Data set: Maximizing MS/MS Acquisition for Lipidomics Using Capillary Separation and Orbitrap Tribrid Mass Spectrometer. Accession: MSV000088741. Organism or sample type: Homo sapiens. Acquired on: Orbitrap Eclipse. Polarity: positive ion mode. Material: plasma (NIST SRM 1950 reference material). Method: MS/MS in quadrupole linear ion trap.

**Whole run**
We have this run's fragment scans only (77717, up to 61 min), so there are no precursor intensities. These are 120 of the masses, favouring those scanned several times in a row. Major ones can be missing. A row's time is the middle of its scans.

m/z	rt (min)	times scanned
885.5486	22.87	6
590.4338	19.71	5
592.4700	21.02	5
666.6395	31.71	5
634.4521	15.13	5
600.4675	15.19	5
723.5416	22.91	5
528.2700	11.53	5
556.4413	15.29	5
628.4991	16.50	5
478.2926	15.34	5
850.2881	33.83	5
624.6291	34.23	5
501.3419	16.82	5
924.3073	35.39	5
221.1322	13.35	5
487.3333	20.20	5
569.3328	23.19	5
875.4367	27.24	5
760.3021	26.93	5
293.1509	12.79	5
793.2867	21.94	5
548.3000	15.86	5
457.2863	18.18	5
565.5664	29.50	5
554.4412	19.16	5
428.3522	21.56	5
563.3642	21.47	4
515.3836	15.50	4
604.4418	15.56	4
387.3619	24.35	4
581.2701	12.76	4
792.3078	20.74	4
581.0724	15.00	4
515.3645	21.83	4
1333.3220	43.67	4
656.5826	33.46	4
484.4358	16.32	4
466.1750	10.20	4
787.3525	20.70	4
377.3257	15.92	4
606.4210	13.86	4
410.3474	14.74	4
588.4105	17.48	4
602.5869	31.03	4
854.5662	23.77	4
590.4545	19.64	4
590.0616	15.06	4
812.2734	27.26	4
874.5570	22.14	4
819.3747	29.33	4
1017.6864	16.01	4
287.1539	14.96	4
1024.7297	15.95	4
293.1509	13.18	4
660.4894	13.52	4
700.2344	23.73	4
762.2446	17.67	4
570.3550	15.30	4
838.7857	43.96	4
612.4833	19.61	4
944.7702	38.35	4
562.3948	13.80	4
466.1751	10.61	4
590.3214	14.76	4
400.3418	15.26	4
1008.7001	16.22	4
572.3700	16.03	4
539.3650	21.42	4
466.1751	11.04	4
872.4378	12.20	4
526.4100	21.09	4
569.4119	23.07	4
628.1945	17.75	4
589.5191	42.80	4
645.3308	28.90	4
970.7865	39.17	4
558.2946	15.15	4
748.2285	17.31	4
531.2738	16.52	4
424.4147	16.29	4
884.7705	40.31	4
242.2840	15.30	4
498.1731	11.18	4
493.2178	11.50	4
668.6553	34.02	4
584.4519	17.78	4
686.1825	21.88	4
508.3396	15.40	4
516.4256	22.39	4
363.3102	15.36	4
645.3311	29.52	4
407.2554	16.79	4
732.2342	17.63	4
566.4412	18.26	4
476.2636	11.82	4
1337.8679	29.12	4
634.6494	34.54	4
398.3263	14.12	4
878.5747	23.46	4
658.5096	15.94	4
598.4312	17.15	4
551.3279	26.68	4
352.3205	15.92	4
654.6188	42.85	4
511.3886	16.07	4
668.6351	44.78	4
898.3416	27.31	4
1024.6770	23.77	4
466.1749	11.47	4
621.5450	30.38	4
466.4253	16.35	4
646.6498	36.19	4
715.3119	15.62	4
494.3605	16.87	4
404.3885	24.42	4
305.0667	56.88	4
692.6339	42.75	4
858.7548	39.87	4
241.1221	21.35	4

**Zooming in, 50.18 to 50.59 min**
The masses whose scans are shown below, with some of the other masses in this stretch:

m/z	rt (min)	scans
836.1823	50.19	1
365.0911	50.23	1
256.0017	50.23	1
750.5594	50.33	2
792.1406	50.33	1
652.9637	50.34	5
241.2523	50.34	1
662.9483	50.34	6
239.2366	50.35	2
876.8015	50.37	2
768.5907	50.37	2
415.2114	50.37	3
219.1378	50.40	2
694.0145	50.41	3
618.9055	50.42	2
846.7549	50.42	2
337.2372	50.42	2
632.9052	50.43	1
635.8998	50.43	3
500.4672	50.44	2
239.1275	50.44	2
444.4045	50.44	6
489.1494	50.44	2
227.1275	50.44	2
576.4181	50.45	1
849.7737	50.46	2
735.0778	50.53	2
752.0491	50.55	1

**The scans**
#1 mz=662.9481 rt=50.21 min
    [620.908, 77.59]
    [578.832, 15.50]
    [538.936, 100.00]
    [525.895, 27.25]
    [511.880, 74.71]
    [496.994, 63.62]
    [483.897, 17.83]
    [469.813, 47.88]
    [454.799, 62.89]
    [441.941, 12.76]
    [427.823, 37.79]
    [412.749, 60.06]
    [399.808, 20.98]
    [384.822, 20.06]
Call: Reads as inorganic or metal-containing ion.

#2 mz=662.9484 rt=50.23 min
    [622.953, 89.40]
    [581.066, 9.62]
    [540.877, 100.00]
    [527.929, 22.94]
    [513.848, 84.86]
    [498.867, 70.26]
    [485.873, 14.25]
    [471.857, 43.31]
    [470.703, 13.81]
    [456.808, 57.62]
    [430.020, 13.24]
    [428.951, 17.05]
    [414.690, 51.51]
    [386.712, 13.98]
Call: Reads as inorganic or metal-containing ion.

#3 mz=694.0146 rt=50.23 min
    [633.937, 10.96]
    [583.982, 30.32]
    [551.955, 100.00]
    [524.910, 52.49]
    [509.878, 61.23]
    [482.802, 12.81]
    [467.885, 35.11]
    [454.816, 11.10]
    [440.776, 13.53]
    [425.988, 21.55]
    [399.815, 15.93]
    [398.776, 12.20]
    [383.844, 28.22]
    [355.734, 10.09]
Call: Reads as inorganic or metal-containing ion.

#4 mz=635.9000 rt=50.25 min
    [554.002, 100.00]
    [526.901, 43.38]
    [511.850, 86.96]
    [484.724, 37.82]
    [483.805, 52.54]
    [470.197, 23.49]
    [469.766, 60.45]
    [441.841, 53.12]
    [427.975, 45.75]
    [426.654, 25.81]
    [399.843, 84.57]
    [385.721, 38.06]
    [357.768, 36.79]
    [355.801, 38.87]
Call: Reads as inorganic or metal-containing ion.

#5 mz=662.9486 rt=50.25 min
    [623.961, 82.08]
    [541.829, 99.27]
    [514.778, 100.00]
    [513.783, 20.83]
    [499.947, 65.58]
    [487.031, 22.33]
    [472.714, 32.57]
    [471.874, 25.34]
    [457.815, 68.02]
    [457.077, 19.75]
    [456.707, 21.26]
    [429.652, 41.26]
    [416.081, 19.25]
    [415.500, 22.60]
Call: Reads as inorganic or metal-containing ion.

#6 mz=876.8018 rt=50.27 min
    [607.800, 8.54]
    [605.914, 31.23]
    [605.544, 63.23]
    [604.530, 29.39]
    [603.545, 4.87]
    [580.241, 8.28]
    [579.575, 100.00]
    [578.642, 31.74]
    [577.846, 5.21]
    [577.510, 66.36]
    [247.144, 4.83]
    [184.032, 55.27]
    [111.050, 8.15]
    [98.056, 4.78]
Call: Ion formula probably C55H106NO6+.

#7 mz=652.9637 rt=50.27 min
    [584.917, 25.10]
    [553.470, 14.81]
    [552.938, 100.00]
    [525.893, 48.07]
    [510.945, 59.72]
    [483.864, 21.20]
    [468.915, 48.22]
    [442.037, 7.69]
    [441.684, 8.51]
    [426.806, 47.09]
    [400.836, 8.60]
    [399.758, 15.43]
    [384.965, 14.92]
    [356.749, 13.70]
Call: Reads as inorganic or metal-containing ion.

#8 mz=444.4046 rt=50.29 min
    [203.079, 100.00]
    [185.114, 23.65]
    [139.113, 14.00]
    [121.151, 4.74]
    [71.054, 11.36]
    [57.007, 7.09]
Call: Composition C26H54NO4+; not identified further. This scan alone may not settle the call. Much of the strong signal is not assigned to this ion.

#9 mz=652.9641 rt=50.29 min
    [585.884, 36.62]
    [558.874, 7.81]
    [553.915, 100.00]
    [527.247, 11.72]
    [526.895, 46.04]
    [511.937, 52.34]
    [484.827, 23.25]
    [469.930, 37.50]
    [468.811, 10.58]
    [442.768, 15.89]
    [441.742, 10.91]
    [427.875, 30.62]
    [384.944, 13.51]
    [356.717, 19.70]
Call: Reads as inorganic or metal-containing ion.

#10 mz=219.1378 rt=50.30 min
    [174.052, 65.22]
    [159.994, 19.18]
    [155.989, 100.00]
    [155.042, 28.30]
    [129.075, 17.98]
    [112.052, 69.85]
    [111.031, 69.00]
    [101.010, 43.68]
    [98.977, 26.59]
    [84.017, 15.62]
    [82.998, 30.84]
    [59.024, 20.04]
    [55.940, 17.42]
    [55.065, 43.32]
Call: Ion formula probably C14H19O2+. Much of the strong signal is not assigned to this ion.

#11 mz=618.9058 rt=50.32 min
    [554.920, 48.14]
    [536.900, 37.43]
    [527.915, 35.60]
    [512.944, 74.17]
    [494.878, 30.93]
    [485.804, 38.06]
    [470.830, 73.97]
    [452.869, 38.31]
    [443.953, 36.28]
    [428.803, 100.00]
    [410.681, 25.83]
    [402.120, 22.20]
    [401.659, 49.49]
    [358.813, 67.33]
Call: Reads as inorganic or metal-containing ion.

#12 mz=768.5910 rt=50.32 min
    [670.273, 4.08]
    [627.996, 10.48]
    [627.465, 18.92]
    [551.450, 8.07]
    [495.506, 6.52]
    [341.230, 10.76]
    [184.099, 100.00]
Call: Ion formula probably C44H83NO7P+. Much of the strong signal is not assigned to this ion.

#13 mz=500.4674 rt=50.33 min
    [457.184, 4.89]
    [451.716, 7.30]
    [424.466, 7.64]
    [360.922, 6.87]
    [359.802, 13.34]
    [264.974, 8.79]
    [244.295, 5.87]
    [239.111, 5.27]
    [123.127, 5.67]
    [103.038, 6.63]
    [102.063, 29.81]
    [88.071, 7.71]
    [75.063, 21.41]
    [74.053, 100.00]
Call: Ion formula probably C30H62NO4+. Much of the strong signal is not assigned to this ion.

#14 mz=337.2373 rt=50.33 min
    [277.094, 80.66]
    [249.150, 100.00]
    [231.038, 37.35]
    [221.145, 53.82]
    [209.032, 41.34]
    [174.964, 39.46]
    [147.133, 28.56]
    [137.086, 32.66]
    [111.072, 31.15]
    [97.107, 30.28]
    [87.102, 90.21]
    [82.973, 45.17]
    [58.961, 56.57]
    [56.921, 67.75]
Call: Ion formula probably C20H33O4+. Much of the strong signal is not assigned to this ion.

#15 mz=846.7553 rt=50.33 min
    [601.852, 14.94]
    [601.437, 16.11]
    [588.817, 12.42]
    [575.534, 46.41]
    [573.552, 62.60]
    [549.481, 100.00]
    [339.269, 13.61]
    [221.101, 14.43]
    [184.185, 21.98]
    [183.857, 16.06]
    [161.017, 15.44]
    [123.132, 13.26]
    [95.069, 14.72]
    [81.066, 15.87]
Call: Ion formula probably C53H100NO6+. Much of the strong signal is not assigned to this ion.

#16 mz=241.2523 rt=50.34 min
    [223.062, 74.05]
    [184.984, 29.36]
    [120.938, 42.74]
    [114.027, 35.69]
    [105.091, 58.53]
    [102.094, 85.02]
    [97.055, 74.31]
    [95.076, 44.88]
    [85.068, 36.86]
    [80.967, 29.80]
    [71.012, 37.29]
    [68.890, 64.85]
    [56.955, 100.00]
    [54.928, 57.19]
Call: Not annotated.

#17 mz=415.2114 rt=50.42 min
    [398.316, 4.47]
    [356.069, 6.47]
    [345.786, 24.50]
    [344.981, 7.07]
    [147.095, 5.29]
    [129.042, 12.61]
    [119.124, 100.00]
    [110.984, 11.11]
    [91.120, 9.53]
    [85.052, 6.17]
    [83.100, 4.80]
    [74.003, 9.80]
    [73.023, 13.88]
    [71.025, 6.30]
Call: Ion formula probably C24H31O6+. This scan alone may not settle the call. Much of the strong signal is not assigned to this ion.

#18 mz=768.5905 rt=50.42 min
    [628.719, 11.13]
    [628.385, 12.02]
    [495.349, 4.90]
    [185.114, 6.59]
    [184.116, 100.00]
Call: Ion formula probably C44H83NO7P+. Much of the strong signal is not assigned to this ion.

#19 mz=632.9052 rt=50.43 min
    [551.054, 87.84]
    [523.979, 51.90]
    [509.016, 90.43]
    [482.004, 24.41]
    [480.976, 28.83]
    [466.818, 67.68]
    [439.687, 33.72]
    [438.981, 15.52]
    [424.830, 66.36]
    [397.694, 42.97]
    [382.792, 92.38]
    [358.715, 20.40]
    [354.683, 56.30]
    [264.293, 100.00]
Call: Reads as inorganic or metal-containing ion.

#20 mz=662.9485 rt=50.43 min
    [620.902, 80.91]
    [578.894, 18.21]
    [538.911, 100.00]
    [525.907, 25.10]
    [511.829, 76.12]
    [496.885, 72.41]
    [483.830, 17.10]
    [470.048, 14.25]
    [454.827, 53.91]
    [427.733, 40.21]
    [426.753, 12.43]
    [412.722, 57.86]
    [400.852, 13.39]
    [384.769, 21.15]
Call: Reads as inorganic or metal-containing ion.

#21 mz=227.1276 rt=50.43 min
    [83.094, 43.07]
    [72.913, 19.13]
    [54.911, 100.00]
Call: Composition C12H19O4+; not identified further. This scan alone may not settle the call. Much of the strong signal is not assigned to this ion.

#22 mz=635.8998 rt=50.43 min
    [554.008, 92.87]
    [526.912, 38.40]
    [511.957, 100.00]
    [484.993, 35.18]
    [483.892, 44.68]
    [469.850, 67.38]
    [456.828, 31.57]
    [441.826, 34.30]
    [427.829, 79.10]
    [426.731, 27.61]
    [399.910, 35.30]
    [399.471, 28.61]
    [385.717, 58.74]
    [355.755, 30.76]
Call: Reads as inorganic or metal-containing ion.

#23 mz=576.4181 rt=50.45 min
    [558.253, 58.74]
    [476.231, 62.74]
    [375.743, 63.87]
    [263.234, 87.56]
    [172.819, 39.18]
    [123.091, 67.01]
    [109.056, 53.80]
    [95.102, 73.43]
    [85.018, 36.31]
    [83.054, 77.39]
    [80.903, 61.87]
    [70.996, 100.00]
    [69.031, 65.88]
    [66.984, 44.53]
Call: Unassigned.

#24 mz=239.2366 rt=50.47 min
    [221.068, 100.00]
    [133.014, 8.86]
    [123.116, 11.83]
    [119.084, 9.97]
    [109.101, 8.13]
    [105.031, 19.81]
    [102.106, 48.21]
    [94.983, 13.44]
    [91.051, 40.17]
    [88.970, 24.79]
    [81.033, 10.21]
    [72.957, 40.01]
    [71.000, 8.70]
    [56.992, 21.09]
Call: No confident match or formula.

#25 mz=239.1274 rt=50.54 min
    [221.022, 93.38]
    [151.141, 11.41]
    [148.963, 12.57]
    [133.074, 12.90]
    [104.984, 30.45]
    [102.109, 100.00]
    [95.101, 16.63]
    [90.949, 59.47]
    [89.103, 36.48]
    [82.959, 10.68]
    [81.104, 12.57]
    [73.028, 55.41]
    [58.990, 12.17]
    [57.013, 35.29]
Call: Unassigned.

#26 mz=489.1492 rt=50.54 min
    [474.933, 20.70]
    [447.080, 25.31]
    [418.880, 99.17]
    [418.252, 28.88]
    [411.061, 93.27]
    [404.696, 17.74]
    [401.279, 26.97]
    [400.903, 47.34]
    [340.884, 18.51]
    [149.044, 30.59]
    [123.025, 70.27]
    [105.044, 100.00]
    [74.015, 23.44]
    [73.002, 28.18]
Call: No confident match or formula.

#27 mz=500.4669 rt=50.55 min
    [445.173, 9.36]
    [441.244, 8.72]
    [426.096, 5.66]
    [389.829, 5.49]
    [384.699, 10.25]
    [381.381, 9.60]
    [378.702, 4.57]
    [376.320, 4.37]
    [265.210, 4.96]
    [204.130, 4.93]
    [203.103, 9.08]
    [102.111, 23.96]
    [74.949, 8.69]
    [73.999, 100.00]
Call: Ion formula probably C30H62NO4+.

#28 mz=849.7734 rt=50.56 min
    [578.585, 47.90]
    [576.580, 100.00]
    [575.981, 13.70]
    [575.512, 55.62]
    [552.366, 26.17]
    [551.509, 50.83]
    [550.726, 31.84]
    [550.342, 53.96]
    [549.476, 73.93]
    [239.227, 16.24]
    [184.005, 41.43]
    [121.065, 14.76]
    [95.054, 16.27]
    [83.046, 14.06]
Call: Not annotated.

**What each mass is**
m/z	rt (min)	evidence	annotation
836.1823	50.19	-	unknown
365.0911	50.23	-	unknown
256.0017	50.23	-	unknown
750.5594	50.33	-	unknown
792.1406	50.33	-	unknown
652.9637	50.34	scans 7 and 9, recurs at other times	probably an inorganic or metal-containing ion (perhaps background, or a peak's tail)
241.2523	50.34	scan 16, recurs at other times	unknown (perhaps background, or a peak's tail)
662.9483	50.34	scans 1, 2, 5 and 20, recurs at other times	probably an inorganic or metal-containing ion (perhaps background, or a peak's tail)
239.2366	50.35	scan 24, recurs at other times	unknown (perhaps background, or a peak's tail)
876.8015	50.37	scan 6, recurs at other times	tentatively C55H106NO6+ (perhaps background, or a peak's tail)
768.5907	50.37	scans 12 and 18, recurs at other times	tentatively C44H83NO7P+ (the spectrum may be mixed) (perhaps background, or a peak's tail)
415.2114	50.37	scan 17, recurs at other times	tentatively C24H31O6+ (the spectrum may be mixed) (perhaps background, or a peak's tail)
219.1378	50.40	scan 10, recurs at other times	tentatively C14H19O2+ (the spectrum may be mixed) (perhaps background, or a peak's tail)
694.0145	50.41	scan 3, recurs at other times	probably an inorganic or metal-containing ion (perhaps background, or a peak's tail)
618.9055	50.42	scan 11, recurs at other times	probably an inorganic or metal-containing ion (perhaps background, or a peak's tail)
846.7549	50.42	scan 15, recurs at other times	tentatively C53H100NO6+ (the spectrum may be mixed) (perhaps background, or a peak's tail)
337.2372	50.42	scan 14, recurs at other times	tentatively C20H33O4+ (the spectrum may be mixed) (perhaps background, or a peak's tail)
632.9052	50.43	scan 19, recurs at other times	probably an inorganic or metal-containing ion (perhaps background, or a peak's tail)
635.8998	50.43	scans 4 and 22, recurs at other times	probably an inorganic or metal-containing ion (perhaps background, or a peak's tail)
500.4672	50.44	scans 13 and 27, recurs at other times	tentatively C30H62NO4+ (the spectrum may be mixed) (perhaps background, or a peak's tail)
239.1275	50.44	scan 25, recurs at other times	unknown (perhaps background, or a peak's tail)
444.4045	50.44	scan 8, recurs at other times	probably C26H54NO4+ (the spectrum may be mixed) (perhaps background, or a peak's tail)
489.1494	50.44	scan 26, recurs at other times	unknown (perhaps background, or a peak's tail)
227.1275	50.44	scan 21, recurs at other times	probably C12H19O4+ (the spectrum may be mixed) (perhaps background, or a peak's tail)
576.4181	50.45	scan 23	unknown
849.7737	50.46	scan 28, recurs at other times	unknown (perhaps background, or a peak's tail)
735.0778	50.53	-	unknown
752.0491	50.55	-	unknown